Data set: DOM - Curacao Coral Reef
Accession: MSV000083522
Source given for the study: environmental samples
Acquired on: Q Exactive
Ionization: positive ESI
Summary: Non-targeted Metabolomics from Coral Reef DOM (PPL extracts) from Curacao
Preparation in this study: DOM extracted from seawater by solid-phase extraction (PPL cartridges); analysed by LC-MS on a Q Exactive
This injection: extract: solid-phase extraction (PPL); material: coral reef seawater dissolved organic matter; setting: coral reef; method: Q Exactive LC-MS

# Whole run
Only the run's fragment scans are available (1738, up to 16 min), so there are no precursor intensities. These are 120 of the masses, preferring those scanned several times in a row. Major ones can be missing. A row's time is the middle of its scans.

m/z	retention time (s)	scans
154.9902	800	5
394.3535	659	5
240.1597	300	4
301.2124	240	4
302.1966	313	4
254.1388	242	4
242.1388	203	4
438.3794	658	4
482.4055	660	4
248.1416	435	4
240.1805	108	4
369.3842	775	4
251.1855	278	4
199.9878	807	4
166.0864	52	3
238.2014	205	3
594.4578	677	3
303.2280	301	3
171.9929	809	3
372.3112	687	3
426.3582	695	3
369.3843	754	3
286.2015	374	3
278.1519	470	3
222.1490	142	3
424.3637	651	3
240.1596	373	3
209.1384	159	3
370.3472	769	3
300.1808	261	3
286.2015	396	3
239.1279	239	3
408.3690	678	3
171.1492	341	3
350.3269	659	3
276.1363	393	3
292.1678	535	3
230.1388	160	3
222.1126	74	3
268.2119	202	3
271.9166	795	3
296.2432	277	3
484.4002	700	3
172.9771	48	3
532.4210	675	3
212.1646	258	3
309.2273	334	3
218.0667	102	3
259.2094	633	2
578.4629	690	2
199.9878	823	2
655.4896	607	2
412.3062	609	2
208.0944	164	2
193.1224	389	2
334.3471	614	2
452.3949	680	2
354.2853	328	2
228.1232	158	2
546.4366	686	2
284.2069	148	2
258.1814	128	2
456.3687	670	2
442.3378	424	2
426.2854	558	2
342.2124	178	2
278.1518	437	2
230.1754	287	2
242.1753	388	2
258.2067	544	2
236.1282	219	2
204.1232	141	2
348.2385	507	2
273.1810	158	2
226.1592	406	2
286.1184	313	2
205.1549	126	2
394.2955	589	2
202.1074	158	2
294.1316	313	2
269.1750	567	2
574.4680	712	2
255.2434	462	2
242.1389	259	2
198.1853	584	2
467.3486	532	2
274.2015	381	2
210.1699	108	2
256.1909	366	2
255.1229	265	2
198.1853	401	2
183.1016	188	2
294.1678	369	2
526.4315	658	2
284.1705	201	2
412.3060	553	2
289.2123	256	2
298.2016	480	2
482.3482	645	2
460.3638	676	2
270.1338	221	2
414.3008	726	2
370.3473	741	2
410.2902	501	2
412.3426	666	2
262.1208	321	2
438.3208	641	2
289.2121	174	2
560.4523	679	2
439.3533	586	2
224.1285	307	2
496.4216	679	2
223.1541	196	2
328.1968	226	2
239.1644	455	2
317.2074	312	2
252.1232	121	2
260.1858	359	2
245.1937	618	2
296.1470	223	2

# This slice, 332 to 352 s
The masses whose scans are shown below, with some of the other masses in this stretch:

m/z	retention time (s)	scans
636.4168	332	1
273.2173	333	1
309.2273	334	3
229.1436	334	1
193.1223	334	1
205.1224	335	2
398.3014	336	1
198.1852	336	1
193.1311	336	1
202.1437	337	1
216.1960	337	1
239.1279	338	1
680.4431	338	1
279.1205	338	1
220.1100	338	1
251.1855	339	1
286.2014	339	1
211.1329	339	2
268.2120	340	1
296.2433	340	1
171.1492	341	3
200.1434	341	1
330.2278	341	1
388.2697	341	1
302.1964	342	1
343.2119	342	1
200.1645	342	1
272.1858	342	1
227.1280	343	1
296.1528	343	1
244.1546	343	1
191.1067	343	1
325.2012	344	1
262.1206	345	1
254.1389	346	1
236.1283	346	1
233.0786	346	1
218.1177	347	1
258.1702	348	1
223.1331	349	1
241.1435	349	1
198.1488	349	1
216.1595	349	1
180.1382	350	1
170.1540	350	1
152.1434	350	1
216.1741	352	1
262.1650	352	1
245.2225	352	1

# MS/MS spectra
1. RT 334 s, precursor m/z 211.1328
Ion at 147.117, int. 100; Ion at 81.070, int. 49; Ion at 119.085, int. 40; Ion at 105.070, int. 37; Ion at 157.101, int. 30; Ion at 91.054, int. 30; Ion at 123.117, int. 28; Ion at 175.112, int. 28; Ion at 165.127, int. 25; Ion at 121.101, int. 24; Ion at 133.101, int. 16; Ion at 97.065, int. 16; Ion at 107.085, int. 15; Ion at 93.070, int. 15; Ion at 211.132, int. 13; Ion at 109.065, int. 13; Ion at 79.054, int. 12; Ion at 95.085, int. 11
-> The ion is C12H19O3+. Confidence 1.00.
Peaks: 79.054 = C6H7+; 81.070 = C6H9+; 91.054 = C7H7+; 93.070 = C7H9+; 95.085 = C7H11+; 97.065 = C6H9O+; 105.070 = C8H9+; 107.085 = C8H11+; 109.065 = C7H9O+; 119.085 = C9H11+ (loss of C3H8O3); 123.117 = C9H15+ (loss of C3H4O3); 133.101 = C10H13+ (loss of C2H6O3); 147.117 = C11H15+ (loss of CH2O2 + H2O); 157.101 = C12H13+ (loss of 3 H2O); 165.127 = C11H17O+ (loss of CH2O2); 175.112 = C12H15O+ (loss of 2 H2O); 211.132 = C12H19O3+ (precursor)

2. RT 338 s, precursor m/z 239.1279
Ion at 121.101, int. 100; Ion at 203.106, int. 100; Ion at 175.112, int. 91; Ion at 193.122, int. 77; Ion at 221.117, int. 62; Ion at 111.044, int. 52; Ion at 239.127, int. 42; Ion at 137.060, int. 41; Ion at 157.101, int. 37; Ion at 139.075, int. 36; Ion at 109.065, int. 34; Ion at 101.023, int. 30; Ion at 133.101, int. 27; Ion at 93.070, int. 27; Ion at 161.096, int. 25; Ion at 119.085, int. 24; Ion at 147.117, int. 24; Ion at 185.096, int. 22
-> The ion is C13H19O4+. Confidence 1.00.
Peaks: 93.070 = C7H9+; 101.023 = C4H5O3+; 109.065 = C7H9O+; 111.044 = C6H7O2+; 119.085 = C9H11+; 133.101 = C10H13+; 137.060 = C8H9O2+; 139.075 = C8H11O2+; 147.117 = C11H15+ (loss of C2H4O4); 157.101 = C12H13+; 161.096 = C11H13O+ (loss of C2H6O3); 175.112 = C12H15O+ (loss of CH2O2 + H2O); 185.096 = C13H13O+ (loss of 3 H2O); 193.122 = C12H17O2+ (loss of CH2O2); 203.106 = C13H15O2+ (loss of 2 H2O); 221.117 = C13H17O3+ (loss of H2O); 239.127 = C13H19O4+ (precursor)

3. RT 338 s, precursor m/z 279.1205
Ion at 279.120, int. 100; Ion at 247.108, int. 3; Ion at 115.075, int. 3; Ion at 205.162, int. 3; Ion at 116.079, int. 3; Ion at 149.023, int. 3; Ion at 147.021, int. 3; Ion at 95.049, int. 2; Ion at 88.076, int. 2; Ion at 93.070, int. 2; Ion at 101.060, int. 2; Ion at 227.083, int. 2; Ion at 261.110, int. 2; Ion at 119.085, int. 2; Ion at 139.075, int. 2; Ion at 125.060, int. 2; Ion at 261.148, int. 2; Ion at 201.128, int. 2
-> Best ion formula, uncertain: C13H20NaO5+. This ion alone may not settle the call. Confidence 0.88.
Peaks: 93.070 = C7H9+; 95.049 = C6H7O+; 101.060 = C5H9O2+; 115.075 = C6H11O2+; 119.085 = C9H11+; 125.060 = C7H9O2+; 139.075 = C8H11O2+; 149.023 = C8H5O3+; 261.110 = C13H18NaO4+ (loss of H2O); 279.120 = C13H20NaO5+ (precursor)

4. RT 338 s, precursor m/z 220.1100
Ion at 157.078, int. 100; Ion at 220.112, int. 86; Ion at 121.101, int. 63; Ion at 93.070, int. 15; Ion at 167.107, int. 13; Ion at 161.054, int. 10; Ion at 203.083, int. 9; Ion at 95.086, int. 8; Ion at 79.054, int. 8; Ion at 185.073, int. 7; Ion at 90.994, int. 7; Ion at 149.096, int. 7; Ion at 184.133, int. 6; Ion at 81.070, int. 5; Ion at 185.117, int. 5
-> Fragments with one fitting formula: 149.096 C10H13O+, 95.086 C7H11+, 93.070 C7H9+, 81.070 C6H9+, 79.054 C6H7+.

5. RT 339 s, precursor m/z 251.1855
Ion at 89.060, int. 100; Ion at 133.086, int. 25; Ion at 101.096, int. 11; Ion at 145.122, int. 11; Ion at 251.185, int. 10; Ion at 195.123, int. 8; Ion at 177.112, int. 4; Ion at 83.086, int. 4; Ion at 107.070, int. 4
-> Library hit: Tetraethyleneglycol monobutyl ether; C12H26O5; [M+H]+; CCCCOCCOCCOCCOCCO.
Peaks: 83.086 = C6H11+; 89.060 = C4H9O2+ (*CCOCCO); 101.096 = C6H13O+ (*CCOCCCC); 107.070 = C4H11O3+ (*OCCOCCO); 133.086 = C6H13O3+ (*CCOCCOCCO); 145.122 = C8H17O2+ (*CCOCCOCCCC); 177.112 = C8H17O4+ (*CCOCCOCCOCCO); 195.123 = C8H19O5+ (*OCCOCCOCCOCCO); 251.185 = C12H27O5+ (precursor)

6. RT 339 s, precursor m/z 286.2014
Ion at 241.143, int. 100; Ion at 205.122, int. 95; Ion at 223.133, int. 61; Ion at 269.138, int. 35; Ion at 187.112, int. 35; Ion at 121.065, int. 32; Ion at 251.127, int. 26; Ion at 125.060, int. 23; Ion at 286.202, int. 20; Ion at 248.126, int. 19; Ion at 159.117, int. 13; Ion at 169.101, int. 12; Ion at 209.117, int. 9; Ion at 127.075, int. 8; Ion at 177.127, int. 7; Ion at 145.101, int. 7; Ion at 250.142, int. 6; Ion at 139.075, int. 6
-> C15H28NO4+; most likely C15H24O4 as [M+NH4]+. No structure assigned. Confidence 0.85.
Peaks: 121.065 = C8H9O+; 125.060 = C7H9O2+; 127.075 = C7H11O2+; 139.075 = C8H11O2+; 145.101 = C11H13+; 159.117 = C12H15+; 169.101 = C13H13+; 177.127 = C12H17O+; 187.112 = C13H15O+; 205.122 = C13H17O2+; 209.117 = C12H17O3+; 223.133 = C13H19O3+; 241.143 = C13H21O4+ (loss of C2H7N); 286.202 = C15H28NO4+ (precursor)

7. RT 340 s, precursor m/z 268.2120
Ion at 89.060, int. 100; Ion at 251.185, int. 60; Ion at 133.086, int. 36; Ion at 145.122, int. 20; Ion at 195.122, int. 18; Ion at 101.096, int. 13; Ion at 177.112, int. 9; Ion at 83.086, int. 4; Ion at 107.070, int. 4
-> Comes out with scan 5, and together they fit one molecule, C12H26O5, as [M+H]+ there and [M+NH4]+ here. Tetraethyleneglycol monobutyl ether, CCCCOCCOCCOCCOCCO; C12H26O5, [M+NH4]+. No standard was run. Confidence 0.92. Class: Organooxygen compounds.
Peaks: 83.086 = C6H11+; 89.060 = C4H9O2+ (*CCOCCO); 101.096 = C6H13O+ (*CCOCCCC); 107.070 = C4H11O3+ (*OCCOCCO); 133.086 = C6H13O3+ (*CCOCCOCCO); 145.122 = C8H17O2+ (*CCOCCOCCCC); 195.122 = C8H19O5+ (*OCCOCCOCCOCCO); 251.185 = C12H27O5+ (loss of NH3)
Ranked candidates for C12H26O5 [M+NH4]+: Tetraethyleneglycol monobutyl ether, CCCCOCCOCCOCCOCCO 0.92; none of these 0.08

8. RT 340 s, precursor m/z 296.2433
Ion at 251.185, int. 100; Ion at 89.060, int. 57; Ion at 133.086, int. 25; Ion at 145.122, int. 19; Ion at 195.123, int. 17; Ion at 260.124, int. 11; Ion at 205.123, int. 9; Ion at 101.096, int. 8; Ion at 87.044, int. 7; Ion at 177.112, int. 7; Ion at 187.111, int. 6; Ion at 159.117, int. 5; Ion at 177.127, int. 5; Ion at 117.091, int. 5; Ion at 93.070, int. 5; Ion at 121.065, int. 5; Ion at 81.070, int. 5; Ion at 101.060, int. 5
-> C14H34NO5+; most likely C14H30O5 as [M+NH4]+. No structure assigned. Confidence 0.93.
Peaks: 81.070 = C6H9+; 87.044 = C4H7O2+; 89.060 = C4H9O2+; 93.070 = C7H9+; 101.060 = C5H9O2+; 101.096 = C6H13O+; 117.091 = C6H13O2+; 121.065 = C8H9O+; 133.086 = C6H13O3+; 145.122 = C8H17O2+; 159.117 = C12H15+; 195.123 = C8H19O5+; 251.185 = C12H27O5+ (loss of C2H7N)
Ranked candidates for C14H30O5 [M+NH4]+: 1-[2-[2-[2-(2-ethoxyethoxy)ethoxy]ethoxy]ethoxy]butane, CCCCOCCOCCOCCOCCOCC 0.36; none of these 0.64

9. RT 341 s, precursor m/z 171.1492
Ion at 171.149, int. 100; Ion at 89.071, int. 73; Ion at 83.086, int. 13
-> C9H19N2O+; most likely C9H18N2O as [M+H]+. No structure assigned. Confidence 0.93.
Peaks: 83.086 = C6H11+ (loss of C3H8N2O); 89.071 = C3H9N2O+ (loss of C6H10); 171.149 = C9H19N2O+ (precursor)
Ranked candidates for C9H18N2O [M+H]+: 2-amino-N-cyclohexylpropanamide, CC(N)C(=O)NC1CCCCC1 0.08; 2-(methylamino)-N-(1-methylcyclopentyl)acetamide, CNCC(=O)NC1(C)CCCC1 0.04; 1-Cyclohexyl-3-ethylurea, CCNC(=O)NC1CCCCC1 0.04; none of these 0.84

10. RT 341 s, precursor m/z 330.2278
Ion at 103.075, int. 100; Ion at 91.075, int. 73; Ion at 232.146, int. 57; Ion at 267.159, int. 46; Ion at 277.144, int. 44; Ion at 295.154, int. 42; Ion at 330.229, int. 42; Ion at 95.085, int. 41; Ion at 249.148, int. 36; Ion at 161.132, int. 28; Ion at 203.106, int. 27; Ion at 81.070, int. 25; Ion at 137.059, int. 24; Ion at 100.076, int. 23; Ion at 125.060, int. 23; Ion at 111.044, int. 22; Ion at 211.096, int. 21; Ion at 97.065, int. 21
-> Best ion formula, uncertain: C17H32NO5+. Confidence 0.88.
Peaks: 81.070 = C6H9+; 91.075 = C4H11O2+; 95.085 = C7H11+; 97.065 = C6H9O+; 100.076 = C5H10NO+; 103.075 = C5H11O2+; 111.044 = C6H7O2+; 125.060 = C7H9O2+; 137.059 = C8H9O2+; 161.132 = C12H17+; 232.146 = C15H20O2+•; 249.148 = C15H21O3+; 267.159 = C15H23O4+; 330.229 = C17H32NO5+ (precursor)

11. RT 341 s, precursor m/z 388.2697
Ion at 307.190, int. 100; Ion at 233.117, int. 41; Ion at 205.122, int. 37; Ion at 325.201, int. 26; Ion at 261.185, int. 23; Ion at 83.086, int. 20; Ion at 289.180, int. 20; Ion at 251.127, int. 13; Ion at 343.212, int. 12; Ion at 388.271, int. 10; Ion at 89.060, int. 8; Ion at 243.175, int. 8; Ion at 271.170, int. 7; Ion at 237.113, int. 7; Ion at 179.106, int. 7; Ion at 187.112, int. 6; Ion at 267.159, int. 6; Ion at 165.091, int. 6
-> Best ion formula, uncertain: C20H38NO6+. Confidence 0.52.
Peaks: 83.086 = C6H11+; 89.060 = C4H9O2+; 165.091 = C10H13O2+; 179.106 = C11H15O2+; 187.112 = C13H15O+; 205.122 = C13H17O2+; 243.175 = C17H23O+; 261.185 = C17H25O2+; 271.170 = C18H23O2+; 289.180 = C18H25O3+; 307.190 = C18H27O4+; 325.201 = C18H29O5+; 343.212 = C18H31O6+ (loss of C2H7N); 388.271 = C20H38NO6+ (precursor)

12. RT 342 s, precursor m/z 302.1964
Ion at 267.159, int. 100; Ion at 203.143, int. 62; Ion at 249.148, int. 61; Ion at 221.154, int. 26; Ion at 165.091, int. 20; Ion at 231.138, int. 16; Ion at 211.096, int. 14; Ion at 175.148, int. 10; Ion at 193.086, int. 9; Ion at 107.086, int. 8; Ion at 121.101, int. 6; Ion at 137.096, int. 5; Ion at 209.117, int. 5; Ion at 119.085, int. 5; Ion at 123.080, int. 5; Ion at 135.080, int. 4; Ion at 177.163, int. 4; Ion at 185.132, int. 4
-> The ion is C15H28NO5+. Confidence 1.00.
Peaks: 107.086 = C8H11+; 119.085 = C9H11+; 123.080 = C8H11O+; 135.080 = C9H11O+; 137.096 = C9H13O+; 165.091 = C10H13O2+; 175.148 = C13H19+; 177.163 = C13H21+; 185.132 = C14H17+; 203.143 = C14H19O+; 209.117 = C12H17O3+; 221.154 = C14H21O2+; 231.138 = C15H19O2+; 249.148 = C15H21O3+ (loss of 2 H2O + NH3); 267.159 = C15H23O4+ (loss of H2O + NH3)

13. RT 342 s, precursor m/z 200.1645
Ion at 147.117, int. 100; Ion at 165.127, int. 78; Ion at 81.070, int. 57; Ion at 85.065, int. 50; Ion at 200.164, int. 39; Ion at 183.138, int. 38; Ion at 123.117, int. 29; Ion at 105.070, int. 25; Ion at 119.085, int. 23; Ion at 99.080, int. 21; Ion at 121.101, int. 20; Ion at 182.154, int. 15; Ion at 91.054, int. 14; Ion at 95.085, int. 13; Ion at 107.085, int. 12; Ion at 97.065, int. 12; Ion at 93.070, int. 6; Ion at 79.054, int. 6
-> The ion is C11H22NO2+. Confidence 0.96.
Peaks: 79.054 = C6H7+; 81.070 = C6H9+; 85.065 = C5H9O+; 91.054 = C7H7+; 93.070 = C7H9+; 95.085 = C7H11+; 97.065 = C6H9O+; 99.080 = C6H11O+; 105.070 = C8H9+; 107.085 = C8H11+; 119.085 = C9H11+; 123.117 = C9H15+ (loss of C2H7NO2); 147.117 = C11H15+ (loss of 2 H2O + NH3); 165.127 = C11H17O+ (loss of H2O + NH3); 182.154 = C11H20NO+ (loss of H2O); 183.138 = C11H19O2+ (loss of NH3); 200.164 = C11H22NO2+ (precursor)

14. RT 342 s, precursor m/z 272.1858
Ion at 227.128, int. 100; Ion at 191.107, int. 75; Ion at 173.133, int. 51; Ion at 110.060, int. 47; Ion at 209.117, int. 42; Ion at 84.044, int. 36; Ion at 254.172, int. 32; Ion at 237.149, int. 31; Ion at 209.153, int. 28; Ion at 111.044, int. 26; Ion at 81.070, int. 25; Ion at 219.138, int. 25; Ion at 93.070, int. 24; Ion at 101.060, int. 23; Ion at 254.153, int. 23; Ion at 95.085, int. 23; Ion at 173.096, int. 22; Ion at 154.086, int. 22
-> The ion is C14H26NO4+. Confidence 0.99.
Peaks: 81.070 = C6H9+; 93.070 = C7H9+; 95.085 = C7H11+; 101.060 = C5H9O2+; 111.044 = C6H7O2+; 154.086 = C8H12NO2+; 173.096 = C12H13O+; 173.133 = C13H17+; 191.107 = C12H15O2+; 209.117 = C12H17O3+; 209.153 = C13H21O2+ (loss of CH5NO2); 219.138 = C14H19O2+ (loss of 2 H2O + NH3); 227.128 = C12H19O4+ (loss of C2H7N); 237.149 = C14H21O3+ (loss of H2O + NH3)

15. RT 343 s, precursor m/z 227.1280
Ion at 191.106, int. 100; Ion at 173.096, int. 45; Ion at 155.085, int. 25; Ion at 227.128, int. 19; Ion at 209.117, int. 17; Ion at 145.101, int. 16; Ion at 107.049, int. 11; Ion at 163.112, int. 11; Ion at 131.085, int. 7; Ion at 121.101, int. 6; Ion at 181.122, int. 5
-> The ion is C12H19O4+. Confidence 1.00.
Peaks: 107.049 = C7H7O+; 131.085 = C10H11+; 145.101 = C11H13+; 155.085 = C12H11+; 163.112 = C11H15O+ (loss of CH2O2 + H2O); 173.096 = C12H13O+ (loss of 3 H2O); 181.122 = C11H17O2+ (loss of CH2O2); 191.106 = C12H15O2+ (loss of 2 H2O); 209.117 = C12H17O3+ (loss of H2O); 227.128 = C12H19O4+ (precursor)

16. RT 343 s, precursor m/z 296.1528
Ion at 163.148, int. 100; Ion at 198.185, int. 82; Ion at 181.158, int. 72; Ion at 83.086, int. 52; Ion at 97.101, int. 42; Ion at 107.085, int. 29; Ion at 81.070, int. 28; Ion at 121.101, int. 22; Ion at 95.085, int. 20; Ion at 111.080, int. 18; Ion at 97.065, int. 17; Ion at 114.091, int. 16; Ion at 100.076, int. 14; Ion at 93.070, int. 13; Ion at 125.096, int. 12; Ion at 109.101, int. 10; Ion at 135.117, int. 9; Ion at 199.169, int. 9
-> Ranked ion formulas (unconfirmed): C12H26NO5S+, score 0.35. Fragments with one fitting formula: 163.148 C12H19+, 135.117 C10H15+, 125.096 C8H13O+, 114.091 C6H12NO+, 111.080 C7H11O+, 109.101 C8H13+, 107.085 C8H11+, 100.076 C5H10NO+, 97.101 C7H13+, 97.065 C6H9O+, 95.085 C7H11+, 93.070 C7H9+, 83.086 C6H11+, 81.070 C6H9+.

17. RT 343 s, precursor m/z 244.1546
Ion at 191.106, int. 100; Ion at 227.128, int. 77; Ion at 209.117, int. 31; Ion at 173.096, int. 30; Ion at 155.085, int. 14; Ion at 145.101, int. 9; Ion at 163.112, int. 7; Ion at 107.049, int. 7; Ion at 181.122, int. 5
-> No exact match. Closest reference: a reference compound, NC(CCCCCC(=O)O)CCCCC(=O)O ([M+H]+ 246.1700), shifted by -2.0157 (-H2). (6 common, 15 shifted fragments) That gives C12H21NO4 ([M+H]+). The scaffold is a hypothesis.
Peaks: 107.049 = C7H7O+; 145.101 = C11H13+; 155.085 = C12H11+; 163.112 = C11H15O+; 173.096 = C12H13O+; 191.106 = C12H15O2+ (loss of 2 H2O + NH3); 209.117 = C12H17O3+ (loss of H2O + NH3); 227.128 = C12H19O4+ (loss of NH3)

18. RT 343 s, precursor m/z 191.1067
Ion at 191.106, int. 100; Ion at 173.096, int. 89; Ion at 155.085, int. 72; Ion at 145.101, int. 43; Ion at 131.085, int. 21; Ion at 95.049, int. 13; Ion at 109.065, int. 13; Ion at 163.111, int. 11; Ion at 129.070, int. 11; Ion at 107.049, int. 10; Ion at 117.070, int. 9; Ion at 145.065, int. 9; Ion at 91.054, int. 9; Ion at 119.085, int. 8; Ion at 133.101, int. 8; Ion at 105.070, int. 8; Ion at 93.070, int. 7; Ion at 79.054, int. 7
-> The ion is C12H15O2+. Confidence 1.00.
Peaks: 79.054 = C6H7+; 91.054 = C7H7+; 93.070 = C7H9+ (loss of C5H6O2); 95.049 = C6H7O+ (loss of C6H8O); 105.070 = C8H9+ (loss of C4H6O2); 107.049 = C7H7O+ (loss of C5H8O); 109.065 = C7H9O+ (loss of C5H6O); 117.070 = C9H9+ (loss of C3H6O2); 119.085 = C9H11+ (loss of C3H4O2); 129.070 = C10H9+ (loss of C2H6O2); 131.085 = C10H11+ (loss of C2H4O2); 133.101 = C10H13+ (loss of C2H2O2); 145.065 = C10H9O+ (loss of C2H6O); 145.101 = C11H13+ (loss of CH2O2); 155.085 = C12H11+ (loss of 2 H2O); 163.111 = C11H15O+ (loss of CO); 173.096 = C12H13O+ (loss of H2O); 191.106 = C12H15O2+ (precursor)

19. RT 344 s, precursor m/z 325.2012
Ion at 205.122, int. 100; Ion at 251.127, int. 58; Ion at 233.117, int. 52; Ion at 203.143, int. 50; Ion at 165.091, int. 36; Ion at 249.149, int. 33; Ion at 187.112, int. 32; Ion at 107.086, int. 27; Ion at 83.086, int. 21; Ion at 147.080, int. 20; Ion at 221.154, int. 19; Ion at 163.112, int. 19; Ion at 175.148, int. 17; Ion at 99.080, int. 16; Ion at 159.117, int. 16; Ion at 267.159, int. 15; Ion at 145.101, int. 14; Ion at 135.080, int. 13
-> The ion is C18H29O5+. Confidence 0.99.
Peaks: 83.086 = C6H11+; 99.080 = C6H11O+; 107.086 = C8H11+; 135.080 = C9H11O+; 145.101 = C11H13+; 147.080 = C10H11O+; 159.117 = C12H15+; 163.112 = C11H15O+; 165.091 = C10H13O2+; 175.148 = C13H19+; 203.143 = C14H19O+; 205.122 = C13H17O2+; 221.154 = C14H21O2+; 249.149 = C15H21O3+ (loss of C3H8O2); 251.127 = C14H19O4+ (loss of C4H10O); 267.159 = C15H23O4+ (loss of C3H6O)

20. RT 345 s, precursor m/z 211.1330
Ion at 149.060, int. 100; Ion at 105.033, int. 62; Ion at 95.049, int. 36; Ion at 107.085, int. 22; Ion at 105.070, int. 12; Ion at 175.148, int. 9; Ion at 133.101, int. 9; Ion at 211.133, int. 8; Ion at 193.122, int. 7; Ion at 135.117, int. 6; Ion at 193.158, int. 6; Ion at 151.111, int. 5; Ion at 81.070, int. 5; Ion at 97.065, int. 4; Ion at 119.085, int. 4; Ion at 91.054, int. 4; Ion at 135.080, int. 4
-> The ion is C12H19O3+. Confidence 1.00.
Peaks: 81.070 = C6H9+; 91.054 = C7H7+; 95.049 = C6H7O+; 97.065 = C6H9O+; 105.033 = C7H5O+; 105.070 = C8H9+; 107.085 = C8H11+; 119.085 = C9H11+ (loss of C3H8O3); 133.101 = C10H13+ (loss of C2H6O3); 135.080 = C9H11O+ (loss of C3H8O2); 135.117 = C10H15+ (loss of C2H4O3); 149.060 = C9H9O2+; 151.111 = C10H15O+ (loss of C2H4O2); 193.122 = C12H17O2+ (loss of H2O); 211.133 = C12H19O3+ (precursor)

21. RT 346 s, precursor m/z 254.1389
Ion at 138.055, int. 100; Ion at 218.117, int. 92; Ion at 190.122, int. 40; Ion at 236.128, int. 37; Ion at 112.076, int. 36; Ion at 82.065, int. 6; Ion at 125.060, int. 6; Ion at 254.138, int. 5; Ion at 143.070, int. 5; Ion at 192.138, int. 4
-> C13H20NO4+; most likely C13H19NO4 as [M+H]+. No structure assigned. Confidence 0.98.
Peaks: 82.065 = C5H8N+; 112.076 = C6H10NO+; 125.060 = C7H9O2+; 138.055 = C7H8NO2+; 143.070 = C7H11O3+; 190.122 = C12H16NO+ (loss of CH2O2 + H2O); 192.138 = C12H18NO+ (loss of CH2O3); 218.117 = C13H16NO2+ (loss of 2 H2O); 236.128 = C13H18NO3+ (loss of H2O); 254.138 = C13H20NO4+ (precursor)
Ranked candidates for C13H19NO4 [M+H]+: N=C1CCCC(=O)C1=C(O)CCCCCC(=O)O (in silico) 0.20; none of these 0.80

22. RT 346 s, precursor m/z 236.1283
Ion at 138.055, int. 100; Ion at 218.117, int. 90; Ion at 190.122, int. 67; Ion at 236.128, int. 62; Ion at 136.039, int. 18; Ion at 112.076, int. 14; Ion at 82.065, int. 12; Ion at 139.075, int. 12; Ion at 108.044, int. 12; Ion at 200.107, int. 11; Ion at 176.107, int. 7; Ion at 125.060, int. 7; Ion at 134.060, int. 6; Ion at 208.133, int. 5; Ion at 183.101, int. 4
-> Comes out with scan 21, and the two masses fit one molecule, C13H19NO4, as [M+H]+ there and [M+H-H2O]+ here. That would make the ion C13H18NO3+.
Peaks: 82.065 = C5H8N+; 108.044 = C6H6NO+; 112.076 = C6H10NO+; 125.060 = C7H9O2+; 134.060 = C8H8NO+; 136.039 = C7H6NO2+; 138.055 = C7H8NO2+ (loss of C6H10O); 139.075 = C8H11O2+ (loss of C5H7NO); 176.107 = C11H14NO+ (loss of C2H4O2); 183.101 = C10H15O3+ (loss of C3H3N); 190.122 = C12H16NO+ (loss of CH2O2); 200.107 = C13H14NO+ (loss of 2 H2O); 208.133 = C12H18NO2+ (loss of CO); 218.117 = C13H16NO2+ (loss of H2O); 236.128 = C13H18NO3+ (precursor)

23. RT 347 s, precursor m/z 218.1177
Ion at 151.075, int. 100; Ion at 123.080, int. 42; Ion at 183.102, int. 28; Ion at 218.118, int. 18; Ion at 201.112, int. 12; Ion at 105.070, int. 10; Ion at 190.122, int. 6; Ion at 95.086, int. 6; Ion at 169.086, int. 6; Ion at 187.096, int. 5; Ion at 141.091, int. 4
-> The ion is C13H16NO2+. Confidence 1.00.
Peaks: 95.086 = C7H11+; 105.070 = C8H9+; 123.080 = C8H11O+ (loss of C5H5NO); 141.091 = C8H13O2+ (loss of C5H3N); 151.075 = C9H11O2+ (loss of C4H5N); 190.122 = C12H16NO+ (loss of CO); 218.118 = C13H16NO2+ (precursor)

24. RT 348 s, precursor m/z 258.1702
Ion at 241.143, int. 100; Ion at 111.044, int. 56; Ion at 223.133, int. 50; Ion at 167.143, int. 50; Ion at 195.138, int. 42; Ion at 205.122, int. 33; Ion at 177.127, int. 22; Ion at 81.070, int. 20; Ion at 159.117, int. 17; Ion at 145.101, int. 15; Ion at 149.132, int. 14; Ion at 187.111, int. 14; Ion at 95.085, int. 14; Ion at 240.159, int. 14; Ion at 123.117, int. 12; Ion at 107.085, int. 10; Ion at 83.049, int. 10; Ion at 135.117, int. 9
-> The ion is C13H24NO4+. Confidence 1.00.
Peaks: 81.070 = C6H9+; 83.049 = C5H7O+; 95.085 = C7H11+; 107.085 = C8H11+; 111.044 = C6H7O2+; 123.117 = C9H15+; 135.117 = C10H15+; 145.101 = C11H13+; 149.132 = C11H17+; 159.117 = C12H15+; 167.143 = C11H19O+ (loss of C2H5NO3); 177.127 = C12H17O+; 187.111 = C13H15O+; 195.138 = C12H19O2+ (loss of CH5NO2); 205.122 = C13H17O2+ (loss of 2 H2O + NH3); 223.133 = C13H19O3+ (loss of H2O + NH3); 240.159 = C13H22NO3+ (loss of H2O); 241.143 = C13H21O4+ (loss of NH3)

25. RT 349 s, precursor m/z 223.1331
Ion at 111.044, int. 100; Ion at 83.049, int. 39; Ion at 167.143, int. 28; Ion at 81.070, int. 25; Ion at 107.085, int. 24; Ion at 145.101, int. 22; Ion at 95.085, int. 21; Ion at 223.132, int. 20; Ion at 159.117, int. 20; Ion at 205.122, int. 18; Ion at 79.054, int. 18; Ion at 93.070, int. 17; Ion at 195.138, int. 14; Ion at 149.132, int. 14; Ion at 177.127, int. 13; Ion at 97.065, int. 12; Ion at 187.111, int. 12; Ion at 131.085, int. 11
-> The ion is C13H19O3+. Confidence 1.00.
Peaks: 79.054 = C6H7+; 81.070 = C6H9+; 83.049 = C5H7O+; 93.070 = C7H9+; 95.085 = C7H11+; 97.065 = C6H9O+; 107.085 = C8H11+; 111.044 = C6H7O2+; 131.085 = C10H11+ (loss of C3H8O3); 145.101 = C11H13+ (loss of C2H6O3); 149.132 = C11H17+ (loss of C2H2O3); 159.117 = C12H15+ (loss of CH2O2 + H2O); 167.143 = C11H19O+ (loss of C2O2); 177.127 = C12H17O+ (loss of CH2O2); 187.111 = C13H15O+ (loss of 2 H2O); 195.138 = C12H19O2+ (loss of CO); 205.122 = C13H17O2+ (loss of H2O); 223.132 = C13H19O3+ (precursor)

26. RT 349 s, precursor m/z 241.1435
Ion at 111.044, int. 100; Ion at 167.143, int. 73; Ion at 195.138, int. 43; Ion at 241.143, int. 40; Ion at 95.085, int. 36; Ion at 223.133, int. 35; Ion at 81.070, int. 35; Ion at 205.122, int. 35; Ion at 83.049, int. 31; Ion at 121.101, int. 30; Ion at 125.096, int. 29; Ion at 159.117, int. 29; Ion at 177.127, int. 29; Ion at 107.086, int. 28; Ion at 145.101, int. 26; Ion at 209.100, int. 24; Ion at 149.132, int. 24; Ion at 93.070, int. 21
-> The ion is C13H21O4+. Confidence 0.97.
Peaks: 81.070 = C6H9+; 83.049 = C5H7O+; 93.070 = C7H9+; 95.085 = C7H11+; 107.086 = C8H11+; 111.044 = C6H7O2+; 125.096 = C8H13O+; 145.101 = C11H13+; 149.132 = C11H17+ (loss of C2H4O4); 159.117 = C12H15+; 167.143 = C11H19O+ (loss of C2H2O3); 177.127 = C12H17O+ (loss of CH2O2 + H2O); 195.138 = C12H19O2+ (loss of CH2O2); 205.122 = C13H17O2+ (loss of 2 H2O); 223.133 = C13H19O3+ (loss of H2O); 241.143 = C13H21O4+ (precursor)

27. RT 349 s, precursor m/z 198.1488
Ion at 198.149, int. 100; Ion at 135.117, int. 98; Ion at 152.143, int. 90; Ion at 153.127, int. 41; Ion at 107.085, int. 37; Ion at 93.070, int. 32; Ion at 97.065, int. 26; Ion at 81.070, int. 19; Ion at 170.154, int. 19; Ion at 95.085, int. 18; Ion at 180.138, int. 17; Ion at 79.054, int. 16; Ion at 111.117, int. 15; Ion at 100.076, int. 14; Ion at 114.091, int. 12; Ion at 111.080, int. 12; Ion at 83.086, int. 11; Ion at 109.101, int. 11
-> The ion is C11H20NO2+. Confidence 1.00.
Peaks: 79.054 = C6H7+; 81.070 = C6H9+; 83.086 = C6H11+; 93.070 = C7H9+; 95.085 = C7H11+; 97.065 = C6H9O+; 100.076 = C5H10NO+ (loss of C6H10O); 107.085 = C8H11+ (loss of C3H9NO2); 109.101 = C8H13+ (loss of C3H7NO2); 111.080 = C7H11O+ (loss of C4H9NO); 111.117 = C8H15+ (loss of C3H5NO2); 114.091 = C6H12NO+ (loss of C5H8O); 135.117 = C10H15+ (loss of CH5NO2); 152.143 = C10H18N+ (loss of CH2O2); 153.127 = C10H17O+ (loss of CH3NO); 170.154 = C10H20NO+ (loss of CO); 180.138 = C11H18NO+ (loss of H2O); 198.149 = C11H20NO2+ (precursor)

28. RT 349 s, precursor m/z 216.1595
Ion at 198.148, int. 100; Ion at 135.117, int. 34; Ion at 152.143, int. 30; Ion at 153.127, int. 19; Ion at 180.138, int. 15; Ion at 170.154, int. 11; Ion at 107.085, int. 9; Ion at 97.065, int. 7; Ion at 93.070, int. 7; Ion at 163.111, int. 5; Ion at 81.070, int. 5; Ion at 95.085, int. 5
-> C11H22NO3+; most likely C11H21NO3 as [M+H]+. No structure assigned. Confidence 1.00.
Peaks: 81.070 = C6H9+; 93.070 = C7H9+; 95.085 = C7H11+; 97.065 = C6H9O+; 107.085 = C8H11+; 135.117 = C10H15+; 152.143 = C10H18N+ (loss of CH2O2 + H2O); 153.127 = C10H17O+ (loss of CH5NO2); 163.111 = C11H15O+ (loss of 2 H2O + NH3); 170.154 = C10H20NO+ (loss of CH2O2); 180.138 = C11H18NO+ (loss of 2 H2O); 198.148 = C11H20NO2+ (loss of H2O)
Ranked candidates for C11H21NO3 [M+H]+: 11-amino-11-oxoundecanoic acid, NC(=O)CCCCCCCCCC(=O)O (in silico) 0.19; 11-amino-2-oxoundecanoic acid, NCCCCCCCCCC(=O)C(=O)O 0.03; none of these 0.78

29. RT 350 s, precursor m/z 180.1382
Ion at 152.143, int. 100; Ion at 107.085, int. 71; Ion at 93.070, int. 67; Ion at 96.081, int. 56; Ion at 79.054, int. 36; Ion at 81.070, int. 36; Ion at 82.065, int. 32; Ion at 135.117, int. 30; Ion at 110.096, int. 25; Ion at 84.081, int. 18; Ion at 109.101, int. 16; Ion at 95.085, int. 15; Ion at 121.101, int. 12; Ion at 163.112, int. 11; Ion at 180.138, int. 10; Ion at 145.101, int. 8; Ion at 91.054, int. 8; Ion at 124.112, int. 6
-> Comes out with scan 28, and together they fit one molecule, C11H21NO3, as [M+H]+ there and [M+H-2H2O]+ here. The ion is then C11H18NO+.
Peaks: 79.054 = C6H7+; 81.070 = C6H9+ (loss of C5H9NO); 82.065 = C5H8N+ (loss of C6H10O); 84.081 = C5H10N+ (loss of C6H8O); 91.054 = C7H7+ (loss of C4H11NO); 93.070 = C7H9+ (loss of C4H9NO); 95.085 = C7H11+ (loss of C4H7NO); 96.081 = C6H10N+ (loss of C5H8O); 107.085 = C8H11+ (loss of C3H7NO); 109.101 = C8H13+ (loss of C3H5NO); 110.096 = C7H12N+ (loss of C4H6O); 124.112 = C8H14N+ (loss of C3H4O); 135.117 = C10H15+ (loss of CH3NO); 145.101 = C11H13+ (loss of H2O + NH3); 152.143 = C10H18N+ (loss of CO); 163.112 = C11H15O+ (loss of NH3); 180.138 = C11H18NO+ (precursor)

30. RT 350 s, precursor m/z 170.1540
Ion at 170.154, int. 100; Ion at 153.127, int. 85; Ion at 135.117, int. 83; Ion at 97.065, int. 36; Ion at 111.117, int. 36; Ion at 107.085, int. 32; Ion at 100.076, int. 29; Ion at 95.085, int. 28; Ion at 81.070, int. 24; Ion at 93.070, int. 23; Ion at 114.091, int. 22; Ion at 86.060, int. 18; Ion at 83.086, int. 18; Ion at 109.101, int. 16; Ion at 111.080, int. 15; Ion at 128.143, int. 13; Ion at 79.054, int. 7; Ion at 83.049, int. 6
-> The ion is C10H20NO+. Confidence 1.00.
Peaks: 79.054 = C6H7+; 81.070 = C6H9+ (loss of C4H11NO); 83.049 = C5H7O+ (loss of C5H13N); 83.086 = C6H11+ (loss of C4H9NO); 86.060 = C4H8NO+ (loss of C6H12); 93.070 = C7H9+; 95.085 = C7H11+ (loss of C3H9NO); 97.065 = C6H9O+ (loss of C4H11N); 100.076 = C5H10NO+ (loss of C5H10); 107.085 = C8H11+; 109.101 = C8H13+ (loss of C2H7NO); 111.080 = C7H11O+ (loss of C3H9N); 111.117 = C8H15+ (loss of C2H5NO); 114.091 = C6H12NO+ (loss of C4H8); 128.143 = C8H18N+ (loss of C2H2O); 135.117 = C10H15+ (loss of H2O + NH3); 153.127 = C10H17O+ (loss of NH3); 170.154 = C10H20NO+ (precursor)

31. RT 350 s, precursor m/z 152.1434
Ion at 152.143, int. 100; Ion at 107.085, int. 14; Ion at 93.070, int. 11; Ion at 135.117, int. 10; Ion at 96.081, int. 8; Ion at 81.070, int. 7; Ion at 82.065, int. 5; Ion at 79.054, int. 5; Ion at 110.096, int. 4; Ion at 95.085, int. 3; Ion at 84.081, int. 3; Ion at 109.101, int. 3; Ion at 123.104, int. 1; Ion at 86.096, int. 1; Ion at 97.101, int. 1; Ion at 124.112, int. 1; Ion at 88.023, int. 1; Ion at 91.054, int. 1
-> The ion is C10H18N+. Confidence 1.00.
Peaks: 79.054 = C6H7+ (loss of C4H11N); 81.070 = C6H9+ (loss of C4H9N); 82.065 = C5H8N+ (loss of C5H10); 84.081 = C5H10N+ (loss of C5H8); 86.096 = C5H12N+ (loss of C5H6); 93.070 = C7H9+ (loss of C3H9N); 95.085 = C7H11+ (loss of C3H7N); 96.081 = C6H10N+ (loss of C4H8); 97.101 = C7H13+ (loss of C3H5N); 107.085 = C8H11+ (loss of C2H7N); 109.101 = C8H13+ (loss of C2H5N); 110.096 = C7H12N+ (loss of C3H6); 124.112 = C8H14N+ (loss of C2H4); 135.117 = C10H15+ (loss of NH3); 152.143 = C10H18N+ (precursor)

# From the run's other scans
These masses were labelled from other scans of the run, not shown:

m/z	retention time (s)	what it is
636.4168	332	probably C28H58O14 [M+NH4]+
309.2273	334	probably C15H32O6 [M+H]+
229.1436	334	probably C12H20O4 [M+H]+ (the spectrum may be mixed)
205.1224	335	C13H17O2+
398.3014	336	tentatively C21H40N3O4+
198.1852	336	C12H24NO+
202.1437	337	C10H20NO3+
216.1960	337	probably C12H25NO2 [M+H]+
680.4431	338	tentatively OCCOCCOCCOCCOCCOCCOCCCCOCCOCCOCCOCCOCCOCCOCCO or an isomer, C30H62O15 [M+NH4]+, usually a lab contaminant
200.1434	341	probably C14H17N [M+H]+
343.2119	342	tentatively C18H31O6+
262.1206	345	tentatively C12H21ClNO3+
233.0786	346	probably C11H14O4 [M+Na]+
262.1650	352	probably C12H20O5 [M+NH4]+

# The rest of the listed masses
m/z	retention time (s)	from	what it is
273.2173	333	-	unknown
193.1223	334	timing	probably [M+H-2H2O]+ of the molecule that gives 229.1436 (C12H20O4)
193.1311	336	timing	probably [M+Na]+ of the molecule that gives 171.1492 (C9H18N2O)
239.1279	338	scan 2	C13H19O4+
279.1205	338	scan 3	tentatively C13H20NaO5+
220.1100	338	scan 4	unknown
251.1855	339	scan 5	putatively Tetraethyleneglycol monobutyl ether, C12H26O5 [M+H]+, usually a lab contaminant
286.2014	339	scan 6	probably C15H24O4 [M+NH4]+
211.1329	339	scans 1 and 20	C12H19O3+
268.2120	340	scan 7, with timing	probably [M+NH4]+ of the molecule that gives 251.1855 (putatively Tetraethyleneglycol monobutyl ether), usually a lab contaminant
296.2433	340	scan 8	probably C14H30O5 [M+NH4]+
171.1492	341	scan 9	probably C9H18N2O [M+H]+
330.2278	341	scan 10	tentatively C17H32NO5+
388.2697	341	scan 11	tentatively C20H38NO6+
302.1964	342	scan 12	C15H28NO5+
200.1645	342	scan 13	C11H22NO2+
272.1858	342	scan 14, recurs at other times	C14H26NO4+ (perhaps background, or a peak's tail)
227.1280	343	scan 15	C12H19O4+
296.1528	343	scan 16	unknown
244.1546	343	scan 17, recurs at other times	probably C12H21NO4 [M+H]+ (perhaps background, or a peak's tail)
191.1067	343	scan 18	C12H15O2+
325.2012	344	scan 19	C18H29O5+
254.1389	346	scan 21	probably C13H19NO4 [M+H]+
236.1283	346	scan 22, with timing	probably [M+H-H2O]+ of the molecule that gives 254.1389 (C13H19NO4)
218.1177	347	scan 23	C13H16NO2+
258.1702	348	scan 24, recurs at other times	C13H24NO4+ (perhaps background, or a peak's tail)
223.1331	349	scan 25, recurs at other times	C13H19O3+ (perhaps background, or a peak's tail)
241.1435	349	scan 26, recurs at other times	C13H21O4+ (perhaps background, or a peak's tail)
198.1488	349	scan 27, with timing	probably [M+H-H2O]+ of the molecule that gives 216.1595 (C11H21NO3)
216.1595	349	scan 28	probably C11H21NO3 [M+H]+
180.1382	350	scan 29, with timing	probably [M+H-2H2O]+ of the molecule that gives 216.1595 (C11H21NO3)
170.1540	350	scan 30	C10H20NO+
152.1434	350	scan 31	C10H18N+
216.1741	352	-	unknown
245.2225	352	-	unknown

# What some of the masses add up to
- At 334 s, 2 masses probably come from one molecule, C12H20O4: 229.1436 [M+H]+ and 193.1223 [M+H-2H2O]+.
- At 339 s, 2 masses probably come from one molecule, putatively Tetraethyleneglycol monobutyl ether (C12H26O5), usually a lab contaminant: 251.1855 [M+H]+ and 268.2120 [M+NH4]+.
- At 341 s, 2 masses probably come from one molecule, C9H18N2O: 171.1492 [M+H]+ and 193.1311 [M+Na]+.
- At 346 s, 2 masses probably come from one molecule, C13H19NO4: 254.1389 [M+H]+ and 236.1283 [M+H-H2O]+.
- At 349 s, 3 masses probably come from one molecule, C11H21NO3: 216.1595 [M+H]+, 198.1488 [M+H-H2O]+ and 180.1382 [M+H-2H2O]+.